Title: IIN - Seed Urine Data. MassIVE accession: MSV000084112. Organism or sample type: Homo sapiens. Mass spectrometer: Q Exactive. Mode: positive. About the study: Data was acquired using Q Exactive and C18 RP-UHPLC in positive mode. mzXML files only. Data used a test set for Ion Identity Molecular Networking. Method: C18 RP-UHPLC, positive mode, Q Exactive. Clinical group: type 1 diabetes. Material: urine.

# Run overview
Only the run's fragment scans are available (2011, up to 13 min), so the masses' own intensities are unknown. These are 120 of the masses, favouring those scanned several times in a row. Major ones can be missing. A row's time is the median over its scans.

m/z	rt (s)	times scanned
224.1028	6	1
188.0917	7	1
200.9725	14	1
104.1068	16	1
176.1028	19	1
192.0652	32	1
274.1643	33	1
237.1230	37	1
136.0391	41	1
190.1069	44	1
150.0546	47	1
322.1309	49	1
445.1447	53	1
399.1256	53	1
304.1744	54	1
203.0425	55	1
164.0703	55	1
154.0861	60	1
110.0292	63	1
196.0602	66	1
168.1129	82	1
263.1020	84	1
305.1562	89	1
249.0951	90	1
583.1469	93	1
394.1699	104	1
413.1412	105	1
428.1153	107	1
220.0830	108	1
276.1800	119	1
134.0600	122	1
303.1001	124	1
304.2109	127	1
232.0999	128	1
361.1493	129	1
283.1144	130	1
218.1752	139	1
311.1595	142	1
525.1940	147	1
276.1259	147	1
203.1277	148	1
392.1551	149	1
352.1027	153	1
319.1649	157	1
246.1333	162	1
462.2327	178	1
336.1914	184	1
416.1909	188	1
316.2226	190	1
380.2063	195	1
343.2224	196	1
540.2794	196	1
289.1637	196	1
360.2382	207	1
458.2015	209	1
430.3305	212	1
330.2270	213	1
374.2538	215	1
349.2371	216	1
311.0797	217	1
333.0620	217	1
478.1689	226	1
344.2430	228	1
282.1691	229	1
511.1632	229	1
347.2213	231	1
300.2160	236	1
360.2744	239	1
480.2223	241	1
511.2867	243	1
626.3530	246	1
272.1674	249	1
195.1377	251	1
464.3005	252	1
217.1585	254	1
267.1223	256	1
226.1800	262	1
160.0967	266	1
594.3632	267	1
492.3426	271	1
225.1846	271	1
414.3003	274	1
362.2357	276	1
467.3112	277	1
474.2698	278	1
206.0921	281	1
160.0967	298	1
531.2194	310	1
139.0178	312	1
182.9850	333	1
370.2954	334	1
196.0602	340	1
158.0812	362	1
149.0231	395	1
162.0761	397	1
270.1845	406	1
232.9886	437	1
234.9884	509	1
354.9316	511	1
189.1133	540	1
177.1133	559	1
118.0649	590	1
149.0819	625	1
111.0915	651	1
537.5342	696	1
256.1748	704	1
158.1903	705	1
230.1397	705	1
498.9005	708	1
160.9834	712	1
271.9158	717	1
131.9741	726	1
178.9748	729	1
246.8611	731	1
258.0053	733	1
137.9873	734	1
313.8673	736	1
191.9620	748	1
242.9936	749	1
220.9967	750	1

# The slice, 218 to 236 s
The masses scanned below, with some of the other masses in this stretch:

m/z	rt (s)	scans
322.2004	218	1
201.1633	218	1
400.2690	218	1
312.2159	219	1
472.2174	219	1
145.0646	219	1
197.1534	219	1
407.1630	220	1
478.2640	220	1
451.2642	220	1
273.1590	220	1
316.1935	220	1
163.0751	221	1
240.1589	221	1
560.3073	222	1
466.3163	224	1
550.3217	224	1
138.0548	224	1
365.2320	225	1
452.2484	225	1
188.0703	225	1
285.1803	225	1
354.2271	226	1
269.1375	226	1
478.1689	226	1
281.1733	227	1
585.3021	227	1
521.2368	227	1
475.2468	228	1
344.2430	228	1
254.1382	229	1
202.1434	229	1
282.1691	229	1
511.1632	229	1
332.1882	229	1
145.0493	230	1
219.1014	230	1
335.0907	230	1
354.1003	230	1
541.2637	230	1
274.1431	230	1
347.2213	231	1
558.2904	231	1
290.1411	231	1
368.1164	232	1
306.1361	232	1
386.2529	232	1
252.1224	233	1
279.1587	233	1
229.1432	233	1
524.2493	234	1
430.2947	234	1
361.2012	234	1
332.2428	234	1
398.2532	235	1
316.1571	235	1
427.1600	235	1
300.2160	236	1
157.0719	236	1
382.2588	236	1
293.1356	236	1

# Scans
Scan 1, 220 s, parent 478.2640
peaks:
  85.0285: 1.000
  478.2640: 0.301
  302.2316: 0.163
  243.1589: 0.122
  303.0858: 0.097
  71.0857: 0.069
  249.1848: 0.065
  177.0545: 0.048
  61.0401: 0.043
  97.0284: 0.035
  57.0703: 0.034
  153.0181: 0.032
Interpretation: Ion formula probably C22H40NO10+.
Assigned peaks: 71.0857: C5H11+; 85.0285: C4H5O2+; 177.0545: C10H9O3+; 243.1589: C13H23O4+; 249.1848: C16H25O2+; 302.2316: C16H32NO4+; 478.2640: C22H40NO10+ (precursor)

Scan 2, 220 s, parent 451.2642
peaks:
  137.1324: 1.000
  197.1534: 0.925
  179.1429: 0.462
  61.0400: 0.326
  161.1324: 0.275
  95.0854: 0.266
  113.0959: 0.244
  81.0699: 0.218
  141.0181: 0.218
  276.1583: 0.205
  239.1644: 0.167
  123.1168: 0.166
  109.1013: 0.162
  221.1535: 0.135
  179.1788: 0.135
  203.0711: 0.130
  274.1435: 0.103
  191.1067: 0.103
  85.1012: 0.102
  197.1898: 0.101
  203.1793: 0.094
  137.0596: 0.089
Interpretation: Small ions: 161.1324 C12H17+, 137.1324 C10H17+, 123.1168 C9H15+, 109.1013 C8H13+, 95.0854 C7H11+, 85.1012 C6H13+, 81.0699 C6H9+. Tentative formulas, best first: C20H39N2O9+ 0.29.

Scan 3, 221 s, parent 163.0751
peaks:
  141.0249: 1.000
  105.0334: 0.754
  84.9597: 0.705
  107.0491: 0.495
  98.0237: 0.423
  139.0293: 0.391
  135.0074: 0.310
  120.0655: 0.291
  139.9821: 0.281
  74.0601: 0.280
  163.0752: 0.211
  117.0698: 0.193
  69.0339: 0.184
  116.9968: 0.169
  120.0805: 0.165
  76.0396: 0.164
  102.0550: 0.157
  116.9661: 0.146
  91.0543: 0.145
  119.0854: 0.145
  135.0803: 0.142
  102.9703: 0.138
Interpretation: Neutral losses: CO to 135.0803, CO2 to 119.0854, CH2O2 to 117.0698. Small ions: 119.0854 C9H11+, 117.0698 C9H9+, 107.0491 C7H7O+, 91.0543 C7H7+, 69.0339 C4H5O+.

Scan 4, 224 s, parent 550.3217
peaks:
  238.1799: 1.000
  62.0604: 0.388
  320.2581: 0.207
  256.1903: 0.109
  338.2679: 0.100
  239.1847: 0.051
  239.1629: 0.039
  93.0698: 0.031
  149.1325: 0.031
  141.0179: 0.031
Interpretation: C26H48NO11+; most likely C26H47NO11 as [M+H]+. No structure assigned.
Assigned peaks: 62.0604: C2H8NO+; 238.1799: C14H24NO2+; 256.1903: C14H26NO3+; 320.2581: C20H34NO2+; 338.2679: C20H36NO3+

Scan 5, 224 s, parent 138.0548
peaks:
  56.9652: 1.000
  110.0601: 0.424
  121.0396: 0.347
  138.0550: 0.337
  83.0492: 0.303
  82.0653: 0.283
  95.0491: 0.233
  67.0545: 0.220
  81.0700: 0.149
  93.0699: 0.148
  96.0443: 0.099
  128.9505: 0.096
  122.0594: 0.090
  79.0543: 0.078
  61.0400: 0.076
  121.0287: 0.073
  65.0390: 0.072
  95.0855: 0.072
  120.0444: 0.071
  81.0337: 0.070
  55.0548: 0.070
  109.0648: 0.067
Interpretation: Composition C7H8NO2+; not identified further.

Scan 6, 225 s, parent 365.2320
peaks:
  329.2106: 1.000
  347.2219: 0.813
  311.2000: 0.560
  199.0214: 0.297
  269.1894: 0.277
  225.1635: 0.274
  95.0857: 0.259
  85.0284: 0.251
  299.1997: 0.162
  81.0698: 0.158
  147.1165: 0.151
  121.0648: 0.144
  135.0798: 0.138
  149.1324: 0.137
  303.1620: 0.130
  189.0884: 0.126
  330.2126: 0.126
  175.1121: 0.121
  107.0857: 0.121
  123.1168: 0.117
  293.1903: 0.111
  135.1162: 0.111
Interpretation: Composition C21H33O5+; not identified further. Likely class: Steroids and steroid derivatives.
Assigned peaks: 81.0698: C6H9+; 85.0284: C4H5O2+; 95.0857: C7H11+; 107.0857: C8H11+; 121.0648: C8H9O+; 123.1168: C9H15+; 135.0798: C9H11O+; 135.1162: C10H15+; 147.1165: C11H15+; 149.1324: C11H17+; 175.1121: C12H15O+; 269.1894: C19H25O+; 293.1903: C21H25O+; 299.1997: C20H27O2+; 311.2000: C21H27O2+ loss of 3 H2O; 329.2106: C21H29O3+ loss of 2 H2O; 347.2219: C21H31O4+ loss of H2O

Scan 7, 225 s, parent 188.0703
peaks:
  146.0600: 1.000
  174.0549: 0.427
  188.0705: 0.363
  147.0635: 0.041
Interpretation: Composition C11H10NO2+; not identified further.
Assigned peaks: 146.0600: C9H8NO+ loss of C2H2O; 174.0549: C10H8NO2+ loss of CH2; 188.0705: C11H10NO2+ (precursor)

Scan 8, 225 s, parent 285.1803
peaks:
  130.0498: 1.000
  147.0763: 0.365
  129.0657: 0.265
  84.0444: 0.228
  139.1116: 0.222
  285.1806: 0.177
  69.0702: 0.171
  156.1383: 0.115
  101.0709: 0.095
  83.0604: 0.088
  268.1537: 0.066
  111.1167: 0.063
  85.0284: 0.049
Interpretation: Composition C14H25N2O4+; not identified further. Likely class: Carboxylic acids and derivatives.
Assigned peaks: 69.0702: C5H9+; 83.0604: C4H7N2+; 84.0444: C4H6NO+; 85.0284: C4H5O2+; 101.0709: C4H9N2O+; 111.1167: C8H15+; 129.0657: C5H9N2O2+; 130.0498: C5H8NO3+; 139.1116: C9H15O+; 147.0763: C5H11N2O3+; 156.1383: C9H18NO+; 268.1537: C14H22NO4+ loss of NH3; 285.1806: C14H25N2O4+ (precursor)

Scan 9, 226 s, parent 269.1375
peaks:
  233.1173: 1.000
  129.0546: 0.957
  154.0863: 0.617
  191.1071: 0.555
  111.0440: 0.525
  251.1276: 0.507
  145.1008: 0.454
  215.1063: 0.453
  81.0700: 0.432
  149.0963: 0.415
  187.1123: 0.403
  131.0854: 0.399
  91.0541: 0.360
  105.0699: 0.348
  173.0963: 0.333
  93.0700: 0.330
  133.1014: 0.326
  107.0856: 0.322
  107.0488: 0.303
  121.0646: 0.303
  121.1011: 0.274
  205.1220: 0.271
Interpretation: C14H21O5+; most likely C14H20O5 as [M+H]+. No structure assigned.
Assigned peaks: 81.0700: C6H9+; 91.0541: C7H7+; 93.0700: C7H9+; 105.0699: C8H9+; 107.0488: C7H7O+; 107.0856: C8H11+; 111.0440: C6H7O2+; 121.0646: C8H9O+; 121.1011: C9H13+; 129.0546: C6H9O3+; 131.0854: C10H11+; 133.1014: C10H13+; 145.1008: C11H13+; 149.0963: C10H13O+; 173.0963: C12H13O+; 187.1123: C13H15O+; 191.1071: C12H15O2+ loss of C2H6O3; 205.1220: C13H17O2+ loss of CH2O2 + H2O; 215.1063: C14H15O2+ loss of 3 H2O; 233.1173: C14H17O3+ loss of 2 H2O; 251.1276: C14H19O4+ loss of H2O

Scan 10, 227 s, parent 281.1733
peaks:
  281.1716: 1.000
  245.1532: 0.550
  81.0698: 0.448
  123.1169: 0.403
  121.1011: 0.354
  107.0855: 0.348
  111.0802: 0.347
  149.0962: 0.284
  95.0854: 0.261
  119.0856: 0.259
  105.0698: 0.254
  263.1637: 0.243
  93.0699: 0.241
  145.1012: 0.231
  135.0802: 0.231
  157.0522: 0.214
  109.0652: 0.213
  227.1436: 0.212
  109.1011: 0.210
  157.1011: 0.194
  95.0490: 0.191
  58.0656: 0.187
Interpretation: Composition C16H25O4+; not identified further.
Possible structures for C16H24O4 [M+H]+ (probability): 0.18 CC1CCCC=CC2CC(O)CC2C(O)C=CC(=O)O1; 0.82 something else
Assigned peaks: 81.0698: C6H9+; 93.0699: C7H9+; 95.0490: C6H7O+; 95.0854: C7H11+; 105.0698: C8H9+; 107.0855: C8H11+; 109.0652: C7H9O+; 109.1011: C8H13+; 111.0802: C7H11O+; 119.0856: C9H11+; 121.1011: C9H13+; 123.1169: C9H15+; 135.0802: C9H11O+; 145.1012: C11H13+; 149.0962: C10H13O+; 227.1436: C16H19O+ loss of 3 H2O; 245.1532: C16H21O2+ loss of 2 H2O; 263.1637: C16H23O3+ loss of H2O; 281.1716: C16H25O4+ (precursor)

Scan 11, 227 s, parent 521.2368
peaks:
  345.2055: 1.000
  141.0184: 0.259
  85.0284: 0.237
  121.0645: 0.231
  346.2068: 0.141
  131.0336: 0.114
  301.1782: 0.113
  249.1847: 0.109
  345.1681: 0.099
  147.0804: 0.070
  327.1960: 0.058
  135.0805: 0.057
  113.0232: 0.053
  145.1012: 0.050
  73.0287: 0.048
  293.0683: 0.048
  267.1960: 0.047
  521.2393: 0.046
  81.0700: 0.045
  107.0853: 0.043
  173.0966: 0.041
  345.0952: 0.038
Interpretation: C27H37O10+; most likely C27H36O10 as [M+H]+. No structure assigned. Likely class: Steroids and steroid derivatives.
Possible structures for C27H36O10 [M+H]+ (probability): 0.09 CC12CCC(=O)C=C1CCC1C2C(=O)CC2(C)C(C(=O)COC3OC(C(=O)O)C(O)C(O)C3O)CCC12 (in silico); 0.03 CC12CCC(=O)C=C1C(=O)CC1C2CCC2(C)C(C(=O)COC3OC(C(=O)O)C(O)C(O)C3O)CCC12; 0.03 CC12CCC(=O)C=C1CCC1C2C(=O)CC2(C)C(C(=O)COC(=O)C(O)C(O)C(O)C(O)C=O)CCC12 (in silico); 0.85 something else
Assigned peaks: 73.0287: C3H5O2+; 81.0700: C6H9+; 85.0284: C4H5O2+; 107.0853: C8H11+; 113.0232: C5H5O3+; 121.0645: C8H9O+; 131.0336: C5H7O4+; 135.0805: C9H11O+; 141.0184: C6H5O4+; 145.1012: C11H13+; 147.0804: C10H11O+; 173.0966: C12H13O+; 249.1847: C16H25O2+; 267.1960: C16H27O3+; 301.1782: C19H25O3+; 327.1960: C21H27O3+; 345.1681: C20H25O5+; 345.2055: C21H29O4+; 521.2393: C27H37O10+ (precursor)

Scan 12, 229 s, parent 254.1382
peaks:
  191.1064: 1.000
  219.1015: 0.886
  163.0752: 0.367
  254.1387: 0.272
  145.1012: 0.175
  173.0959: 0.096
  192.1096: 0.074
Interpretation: C13H16O4, seen as [M+NH4]+; assigned to Ibuprofen carboxy acid, CC(Cc1ccc(C(C)C(=O)O)cc1)C(=O)O. Likely class: Phenylpropanoic acids.
Possible structures for C13H16O4 [M+NH4]+ (probability): 0.92 Ibuprofen carboxy acid, CC(Cc1ccc(C(C)C(=O)O)cc1)C(=O)O; 0.08 something else
Assigned peaks: 145.1012: C11H13+; 163.0752: C10H11O2+ loss of C3H9NO2; 173.0959: C12H13O+; 191.1064: C12H15O2+ loss of CH5NO2; 219.1015: C13H15O3+ loss of H2O + NH3; 254.1387: C13H20NO4+ (precursor)

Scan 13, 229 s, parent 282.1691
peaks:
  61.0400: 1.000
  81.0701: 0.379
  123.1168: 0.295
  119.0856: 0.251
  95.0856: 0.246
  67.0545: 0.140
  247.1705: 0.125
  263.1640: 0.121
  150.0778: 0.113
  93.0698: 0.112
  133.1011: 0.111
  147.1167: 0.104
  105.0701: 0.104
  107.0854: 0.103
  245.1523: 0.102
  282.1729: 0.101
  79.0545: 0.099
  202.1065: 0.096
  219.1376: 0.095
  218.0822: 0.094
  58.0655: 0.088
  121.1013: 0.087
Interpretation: Ion formula probably C15H24NO4+.
Assigned peaks: 67.0545: C5H7+; 79.0545: C6H7+; 81.0701: C6H9+; 93.0698: C7H9+; 95.0856: C7H11+; 105.0701: C8H9+; 107.0854: C8H11+; 119.0856: C9H11+; 121.1013: C9H13+; 123.1168: C9H15+; 133.1011: C10H13+; 147.1167: C11H15+; 202.1065: C9H16NO4+ loss of C6H8; 219.1376: C14H19O2+ loss of CH5NO2; 282.1729: C15H24NO4+ (precursor)

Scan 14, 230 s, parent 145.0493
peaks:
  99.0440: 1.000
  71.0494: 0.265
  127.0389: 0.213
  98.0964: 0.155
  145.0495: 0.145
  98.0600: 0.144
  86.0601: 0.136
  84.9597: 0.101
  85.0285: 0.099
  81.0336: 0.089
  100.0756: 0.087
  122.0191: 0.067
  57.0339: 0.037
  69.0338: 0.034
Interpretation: Composition C6H9O4+; not identified further.
Assigned peaks: 71.0494: C4H7O+ loss of C2H2O3; 81.0336: C5H5O+ loss of CH2O2 + H2O; 85.0285: C4H5O2+ loss of C2H4O2; 99.0440: C5H7O2+ loss of CH2O2; 127.0389: C6H7O3+ loss of H2O; 145.0495: C6H9O4+ (precursor)

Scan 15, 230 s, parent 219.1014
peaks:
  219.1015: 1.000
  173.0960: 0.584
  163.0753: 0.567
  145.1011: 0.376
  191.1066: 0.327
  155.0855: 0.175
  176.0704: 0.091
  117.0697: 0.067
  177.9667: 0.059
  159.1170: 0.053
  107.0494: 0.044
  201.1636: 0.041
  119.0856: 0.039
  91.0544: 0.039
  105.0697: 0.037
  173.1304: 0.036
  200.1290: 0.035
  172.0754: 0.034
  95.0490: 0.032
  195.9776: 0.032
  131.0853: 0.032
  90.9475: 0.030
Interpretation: Appears at about the same time as scan 12, and together they fit one molecule, C13H16O4, as [M+NH4]+ there and [M+H-H2O]+ here. The ion is then C13H15O3+.
Assigned peaks: 91.0544: C7H7+; 95.0490: C6H7O+; 105.0697: C8H9+; 107.0494: C7H7O+; 117.0697: C9H9+; 119.0856: C9H11+; 131.0853: C10H11+ loss of C3H4O3; 145.1011: C11H13+ loss of C2H2O3; 155.0855: C12H11+ loss of CH2O2 + H2O; 163.0753: C10H11O2+ loss of C3H4O; 173.0960: C12H13O+ loss of CH2O2; 191.1066: C12H15O2+ loss of CO; 219.1015: C13H15O3+ (precursor)

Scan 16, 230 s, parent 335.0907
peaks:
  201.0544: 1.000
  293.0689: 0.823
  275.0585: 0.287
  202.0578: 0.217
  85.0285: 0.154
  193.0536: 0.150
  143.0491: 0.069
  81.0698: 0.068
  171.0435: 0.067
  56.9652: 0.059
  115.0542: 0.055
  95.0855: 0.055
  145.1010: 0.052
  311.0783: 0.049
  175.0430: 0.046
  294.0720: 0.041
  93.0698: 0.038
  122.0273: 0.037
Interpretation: Reads as metal adduct ion.

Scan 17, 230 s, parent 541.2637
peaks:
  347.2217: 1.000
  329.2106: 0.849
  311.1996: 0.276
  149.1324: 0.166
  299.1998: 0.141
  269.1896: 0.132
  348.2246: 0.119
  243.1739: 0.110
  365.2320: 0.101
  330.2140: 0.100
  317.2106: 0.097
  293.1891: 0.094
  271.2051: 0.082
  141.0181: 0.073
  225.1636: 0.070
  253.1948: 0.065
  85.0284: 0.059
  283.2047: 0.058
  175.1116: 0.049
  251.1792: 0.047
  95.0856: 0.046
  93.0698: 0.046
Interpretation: [M+H]+ of C27H40O11; a weak lead is CC12CCC(OC3OC(C(=O)O)C(O)C(O)C3O)CC1CCC1C2C(=O)CC2(C)C1CCC2(O)C(=O)CO or something close to it. Likely class: Steroids and steroid derivatives.
Possible structures for C27H40O11 [M+H]+ (probability): 0.33 CC12CCC(OC3OC(C(=O)O)C(O)C(O)C3O)CC1CCC1C2C(=O)CC2(C)C1CCC2(O)C(=O)CO; 0.23 CC12CCC(O)CC1CCC1C2C(=O)CC2(C)C1CCC2(O)C(=O)COC1OC(C(=O)O)C(O)C(O)C1O; 0.44 something else
Assigned peaks: 85.0284: C4H5O2+; 93.0698: C7H9+; 95.0856: C7H11+; 141.0181: C6H5O4+; 149.1324: C11H17+; 175.1116: C12H15O+; 225.1636: C17H21+; 243.1739: C17H23O+; 251.1792: C19H23+; 253.1948: C19H25+; 269.1896: C19H25O+; 271.2051: C19H27O+; 283.2047: C20H27O+; 293.1891: C21H25O+; 299.1998: C20H27O2+; 311.1996: C21H27O2+; 317.2106: C20H29O3+; 329.2106: C21H29O3+; 347.2217: C21H31O4+; 365.2320: C21H33O5+

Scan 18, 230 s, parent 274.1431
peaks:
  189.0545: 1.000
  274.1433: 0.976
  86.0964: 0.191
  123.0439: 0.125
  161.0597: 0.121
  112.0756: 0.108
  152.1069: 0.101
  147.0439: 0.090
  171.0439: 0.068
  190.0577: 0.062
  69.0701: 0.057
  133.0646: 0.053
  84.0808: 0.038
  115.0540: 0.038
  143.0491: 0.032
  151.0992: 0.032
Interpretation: Composition C16H20NO3+; not identified further. Likely class: Piperidines.
Assigned peaks: 69.0701: C5H9+; 86.0964: C5H12N+; 112.0756: C6H10NO+; 123.0439: C7H7O2+; 133.0646: C9H9O+; 147.0439: C9H7O2+; 152.1069: C9H14NO+; 161.0597: C10H9O2+; 171.0439: C11H7O2+; 189.0545: C11H9O3+ loss of C5H11N; 274.1433: C16H20NO3+ (precursor)

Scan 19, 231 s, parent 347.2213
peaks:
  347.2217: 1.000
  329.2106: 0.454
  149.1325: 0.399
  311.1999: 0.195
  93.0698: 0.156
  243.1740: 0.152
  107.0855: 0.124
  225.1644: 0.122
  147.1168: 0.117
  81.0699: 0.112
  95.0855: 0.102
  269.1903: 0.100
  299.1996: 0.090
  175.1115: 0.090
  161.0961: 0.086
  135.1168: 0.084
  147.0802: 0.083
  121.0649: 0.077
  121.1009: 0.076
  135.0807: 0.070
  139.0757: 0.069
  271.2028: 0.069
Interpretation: Composition C21H31O4+; not identified further. Likely class: Steroids and steroid derivatives.
Assigned peaks: 81.0699: C6H9+; 93.0698: C7H9+; 95.0855: C7H11+; 107.0855: C8H11+; 121.0649: C8H9O+; 121.1009: C9H13+; 135.0807: C9H11O+; 135.1168: C10H15+; 139.0757: C8H11O2+; 147.0802: C10H11O+; 147.1168: C11H15+; 149.1325: C11H17+; 161.0961: C11H13O+; 175.1115: C12H15O+; 225.1644: C17H21+; 243.1740: C17H23O+; 269.1903: C19H25O+ loss of C2H6O3; 299.1996: C20H27O2+ loss of CH4O2; 311.1999: C21H27O2+ loss of 2 H2O; 329.2106: C21H29O3+ loss of H2O; 347.2217: C21H31O4+ (precursor)

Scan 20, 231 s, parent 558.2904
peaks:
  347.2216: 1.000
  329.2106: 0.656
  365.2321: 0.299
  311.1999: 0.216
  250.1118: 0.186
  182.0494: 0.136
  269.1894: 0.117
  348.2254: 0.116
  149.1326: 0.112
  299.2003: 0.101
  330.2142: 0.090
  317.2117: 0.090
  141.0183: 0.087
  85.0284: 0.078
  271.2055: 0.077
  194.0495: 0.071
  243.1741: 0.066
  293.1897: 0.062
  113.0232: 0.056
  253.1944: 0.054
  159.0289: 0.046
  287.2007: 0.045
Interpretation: Appears at about the same time as scan 17, and together they fit one molecule, C27H40O11, as [M+H]+ there and [M+NH4]+ here. The ion is then C27H44NO11+.
Possible structures for C27H40O11 [M+NH4]+ (probability): 0.30 CC12CCC(OC3OC(C(=O)O)C(O)C(O)C3O)CC1CCC1C2C(=O)CC2(C)C1CCC2(O)C(=O)CO; 0.19 CC12CCC(O)CC1CCC1C2C(=O)CC2(C)C1CCC2(O)C(=O)COC1OC(C(=O)O)C(O)C(O)C1O; 0.51 something else
Assigned peaks: 85.0284: C4H5O2+; 113.0232: C5H5O3+; 141.0183: C6H5O4+; 149.1326: C11H17+; 159.0289: C6H7O5+; 243.1741: C17H23O+; 253.1944: C19H25+; 269.1894: C19H25O+; 271.2055: C19H27O+; 287.2007: C19H27O2+; 293.1897: C21H25O+; 299.2003: C20H27O2+; 317.2117: C20H29O3+; 329.2106: C21H29O3+; 347.2216: C21H31O4+; 365.2321: C21H33O5+

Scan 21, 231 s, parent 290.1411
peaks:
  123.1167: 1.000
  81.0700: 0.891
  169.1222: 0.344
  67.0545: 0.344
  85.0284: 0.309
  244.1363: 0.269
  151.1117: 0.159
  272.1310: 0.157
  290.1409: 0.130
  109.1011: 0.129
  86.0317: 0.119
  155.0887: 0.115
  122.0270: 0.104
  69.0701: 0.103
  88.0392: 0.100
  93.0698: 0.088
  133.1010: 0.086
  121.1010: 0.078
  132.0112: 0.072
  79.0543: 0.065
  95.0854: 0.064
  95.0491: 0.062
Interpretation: C13H24NO4S+; most likely C13H23NO4S as [M+H]+. No structure assigned. Likely class: Carboxylic acids and derivatives.
Assigned peaks: 67.0545: C5H7+; 69.0701: C5H9+; 79.0543: C6H7+; 81.0700: C6H9+; 85.0284: C4H5O2+; 88.0392: C3H6NO2+; 93.0698: C7H9+; 95.0491: C6H7O+; 95.0854: C7H11+; 109.1011: C8H13+; 121.1010: C9H13+; 122.0270: C3H8NO2S+; 123.1167: C9H15+; 132.0112: C4H6NO2S+; 133.1010: C10H13+; 151.1117: C10H15O+; 155.0887: C9H15S+; 169.1222: C10H17O2+; 244.1363: C12H22NO2S+ loss of CH2O2; 272.1310: C13H22NO3S+ loss of H2O; 290.1409: C13H24NO4S+ (precursor)

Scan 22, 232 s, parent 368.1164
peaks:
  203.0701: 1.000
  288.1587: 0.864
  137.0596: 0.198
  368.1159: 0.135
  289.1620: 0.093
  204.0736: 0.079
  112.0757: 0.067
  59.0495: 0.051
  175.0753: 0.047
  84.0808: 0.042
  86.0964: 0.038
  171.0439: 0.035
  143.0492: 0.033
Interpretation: C17H22NO6S+; most likely C17H21NO6S as [M+H]+. No structure assigned.
Possible structures for C17H21NO6S [M+H]+ (probability): 0.21 COc1cc(C=CC=CC(=O)N2CCCCC2)ccc1OS(=O)(=O)O (in silico); 0.79 something else
Assigned peaks: 59.0495: C3H7O+; 84.0808: C5H10N+; 112.0757: C6H10NO+; 137.0596: C8H9O2+; 175.0753: C11H11O2+; 203.0701: C12H11O3+; 288.1587: C17H22NO3+ loss of SO3; 368.1159: C17H22NO6S+ (precursor)

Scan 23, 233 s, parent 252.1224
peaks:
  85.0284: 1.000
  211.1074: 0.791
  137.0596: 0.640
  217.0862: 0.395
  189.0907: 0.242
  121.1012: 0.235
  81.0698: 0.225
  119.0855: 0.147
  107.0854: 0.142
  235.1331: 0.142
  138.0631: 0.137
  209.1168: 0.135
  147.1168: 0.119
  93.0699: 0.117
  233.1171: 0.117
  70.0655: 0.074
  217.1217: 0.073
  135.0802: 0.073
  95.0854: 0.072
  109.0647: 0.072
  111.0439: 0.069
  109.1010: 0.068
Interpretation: C13H18NO4+; most likely C13H14O4 as [M+NH4]+. No structure assigned.
Assigned peaks: 81.0698: C6H9+; 85.0284: C4H5O2+; 93.0699: C7H9+; 95.0854: C7H11+; 107.0854: C8H11+; 109.0647: C7H9O+; 109.1010: C8H13+; 111.0439: C6H7O2+; 119.0855: C9H11+; 121.1012: C9H13+; 135.0802: C9H11O+; 137.0596: C8H9O2+; 147.1168: C11H15+; 189.0907: C12H13O2+ loss of CH5NO2; 209.1168: C12H17O3+ loss of HNCO; 217.0862: C13H13O3+ loss of H2O + NH3

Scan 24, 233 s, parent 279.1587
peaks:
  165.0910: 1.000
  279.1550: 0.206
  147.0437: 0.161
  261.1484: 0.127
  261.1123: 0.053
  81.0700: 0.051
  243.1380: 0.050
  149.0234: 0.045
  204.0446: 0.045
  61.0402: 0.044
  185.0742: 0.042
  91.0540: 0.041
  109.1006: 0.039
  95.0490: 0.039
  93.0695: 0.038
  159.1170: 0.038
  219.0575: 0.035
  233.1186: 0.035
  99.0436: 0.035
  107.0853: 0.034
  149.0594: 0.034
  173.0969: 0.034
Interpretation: Composition C16H23O4+; not identified further.
Assigned peaks: 81.0700: C6H9+; 91.0540: C7H7+; 147.0437: C9H7O2+; 149.0234: C8H5O3+; 165.0910: C10H13O2+; 243.1380: C16H19O2+ loss of 2 H2O; 261.1484: C16H21O3+ loss of H2O

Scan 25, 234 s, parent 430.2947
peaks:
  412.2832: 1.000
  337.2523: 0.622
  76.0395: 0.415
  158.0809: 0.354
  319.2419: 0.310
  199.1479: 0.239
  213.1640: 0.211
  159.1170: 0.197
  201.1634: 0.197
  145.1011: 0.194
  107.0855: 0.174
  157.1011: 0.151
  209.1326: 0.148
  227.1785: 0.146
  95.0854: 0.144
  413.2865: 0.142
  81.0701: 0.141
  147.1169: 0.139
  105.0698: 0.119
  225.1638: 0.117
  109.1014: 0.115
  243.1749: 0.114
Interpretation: glycocholic acid, C26H43NO6, [M+H-2H2O]+, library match (level 2). SMILES CC(CCC(O)=NCC(=O)O)C1CCC2C3C(O)CC4CC(O)CCC4(C)C3CC(O)C12C. (Lipids and lipid-like molecules > Steroids and steroid derivatives).
Assigned peaks: 76.0395: C2H6NO2+; 81.0701: C6H9+; 95.0854: C7H11+; 105.0698: C8H9+; 107.0855: C8H11+; 109.1014: C8H13+; 145.1011: C11H13+; 147.1169: C11H15+; 157.1011: C12H13+; 158.0809: C7H12NO3+; 159.1170: C12H15+; 199.1479: C15H19+; 201.1634: C15H21+; 209.1326: C16H17+; 213.1640: C16H21+; 225.1638: C17H21+; 227.1785: C17H23+; 243.1749: C17H23O+; 319.2419: C24H31+; 337.2523: C24H33O+ loss of C2H7NO3; 412.2832: C26H38NO3+ loss of H2O

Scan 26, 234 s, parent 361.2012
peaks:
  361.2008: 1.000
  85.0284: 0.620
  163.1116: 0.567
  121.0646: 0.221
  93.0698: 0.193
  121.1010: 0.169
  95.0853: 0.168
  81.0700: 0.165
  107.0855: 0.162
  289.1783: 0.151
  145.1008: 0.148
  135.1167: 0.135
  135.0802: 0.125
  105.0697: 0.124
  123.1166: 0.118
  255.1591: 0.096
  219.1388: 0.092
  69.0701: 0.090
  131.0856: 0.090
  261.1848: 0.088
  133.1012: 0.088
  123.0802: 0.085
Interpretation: Composition C21H29O5+; not identified further.
Assigned peaks: 69.0701: C5H9+; 81.0700: C6H9+; 85.0284: C4H5O2+; 93.0698: C7H9+; 95.0853: C7H11+; 105.0697: C8H9+; 107.0855: C8H11+; 121.0646: C8H9O+; 121.1010: C9H13+; 123.0802: C8H11O+; 123.1166: C9H15+; 131.0856: C10H11+; 133.1012: C10H13+; 135.0802: C9H11O+; 135.1167: C10H15+; 145.1008: C11H13+; 163.1116: C11H15O+; 219.1388: C14H19O2+; 255.1591: C14H23O4+; 261.1848: C17H25O2+; 289.1783: C18H25O3+ loss of C3H4O2; 361.2008: C21H29O5+ (precursor)

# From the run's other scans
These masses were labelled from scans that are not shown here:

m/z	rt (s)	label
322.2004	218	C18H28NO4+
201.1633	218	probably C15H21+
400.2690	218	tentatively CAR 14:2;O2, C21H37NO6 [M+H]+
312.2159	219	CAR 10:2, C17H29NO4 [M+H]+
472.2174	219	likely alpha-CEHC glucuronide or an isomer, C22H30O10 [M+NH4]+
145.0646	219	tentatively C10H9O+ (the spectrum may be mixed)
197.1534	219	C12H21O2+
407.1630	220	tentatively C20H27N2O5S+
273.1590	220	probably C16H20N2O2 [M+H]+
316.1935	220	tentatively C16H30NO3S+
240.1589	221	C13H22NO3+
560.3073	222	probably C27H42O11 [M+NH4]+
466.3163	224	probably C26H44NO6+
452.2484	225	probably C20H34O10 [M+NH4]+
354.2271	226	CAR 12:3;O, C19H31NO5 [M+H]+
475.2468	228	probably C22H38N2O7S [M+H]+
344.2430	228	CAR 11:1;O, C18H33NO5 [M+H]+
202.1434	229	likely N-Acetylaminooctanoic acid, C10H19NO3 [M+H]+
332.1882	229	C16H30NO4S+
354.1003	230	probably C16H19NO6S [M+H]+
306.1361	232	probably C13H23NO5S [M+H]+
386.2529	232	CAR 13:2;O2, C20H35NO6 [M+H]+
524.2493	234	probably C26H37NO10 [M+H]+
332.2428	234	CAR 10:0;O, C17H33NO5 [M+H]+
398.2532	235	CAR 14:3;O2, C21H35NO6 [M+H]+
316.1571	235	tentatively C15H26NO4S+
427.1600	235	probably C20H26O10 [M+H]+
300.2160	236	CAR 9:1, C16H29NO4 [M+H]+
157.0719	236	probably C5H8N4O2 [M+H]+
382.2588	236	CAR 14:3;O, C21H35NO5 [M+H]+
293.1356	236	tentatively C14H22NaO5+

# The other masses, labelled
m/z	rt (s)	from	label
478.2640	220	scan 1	tentatively C22H40NO10+
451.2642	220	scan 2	unlabelled
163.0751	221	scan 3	unlabelled
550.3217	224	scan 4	probably C26H47NO11 [M+H]+
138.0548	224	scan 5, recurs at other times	probably C7H8NO2+ (perhaps background, or a peak's tail)
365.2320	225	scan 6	C21H33O5+
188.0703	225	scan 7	C11H10NO2+
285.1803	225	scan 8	C14H25N2O4+
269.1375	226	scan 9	probably C14H20O5 [M+H]+
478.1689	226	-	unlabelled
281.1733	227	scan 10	C16H25O4+
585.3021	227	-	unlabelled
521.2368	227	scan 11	probably C27H36O10 [M+H]+
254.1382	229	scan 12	Ibuprofen carboxy acid, C13H16O4 [M+NH4]+
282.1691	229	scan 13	tentatively C15H24NO4+
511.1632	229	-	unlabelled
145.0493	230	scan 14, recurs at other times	C6H9O4+ (perhaps background, or a peak's tail)
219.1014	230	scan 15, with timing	probably [M+H-H2O]+ of the molecule that gives 254.1382 (Ibuprofen carboxy acid)
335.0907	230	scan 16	probably a metal adduct ion
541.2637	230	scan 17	tentatively CC12CCC(OC3OC(C(=O)O)C(O)C(O)C3O)CC1CCC1C2C(=O)CC2(C)C1CCC2(O)C(=O)CO or an isomer, C27H40O11 [M+H]+
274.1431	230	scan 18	C16H20NO3+
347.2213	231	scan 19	C21H31O4+
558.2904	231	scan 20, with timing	probably [M+NH4]+ of the molecule that gives 541.2637 (C27H40O11)
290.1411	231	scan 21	probably C13H23NO4S [M+H]+
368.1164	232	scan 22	probably C17H21NO6S [M+H]+
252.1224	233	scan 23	probably C13H14O4 [M+NH4]+
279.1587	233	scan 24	C16H23O4+
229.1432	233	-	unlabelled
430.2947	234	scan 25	putatively glycocholic acid, C26H43NO6 [M+H-2H2O]+
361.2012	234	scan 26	C21H29O5+

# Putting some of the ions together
- At 229 s, 2 masses probably come from one molecule, Ibuprofen carboxy acid (C13H16O4): 254.1382 [M+NH4]+ and 219.1014 [M+H-H2O]+.
- At 230 s, 2 masses probably come from one molecule, tentatively CC12CCC(OC3OC(C(=O)O)C(O)C(O)C3O)CC1CCC1C2C(=O)CC2(C)C1CCC2(O)C(=O)CO or an isomer (C27H40O11): 541.2637 [M+H]+ and 558.2904 [M+NH4]+.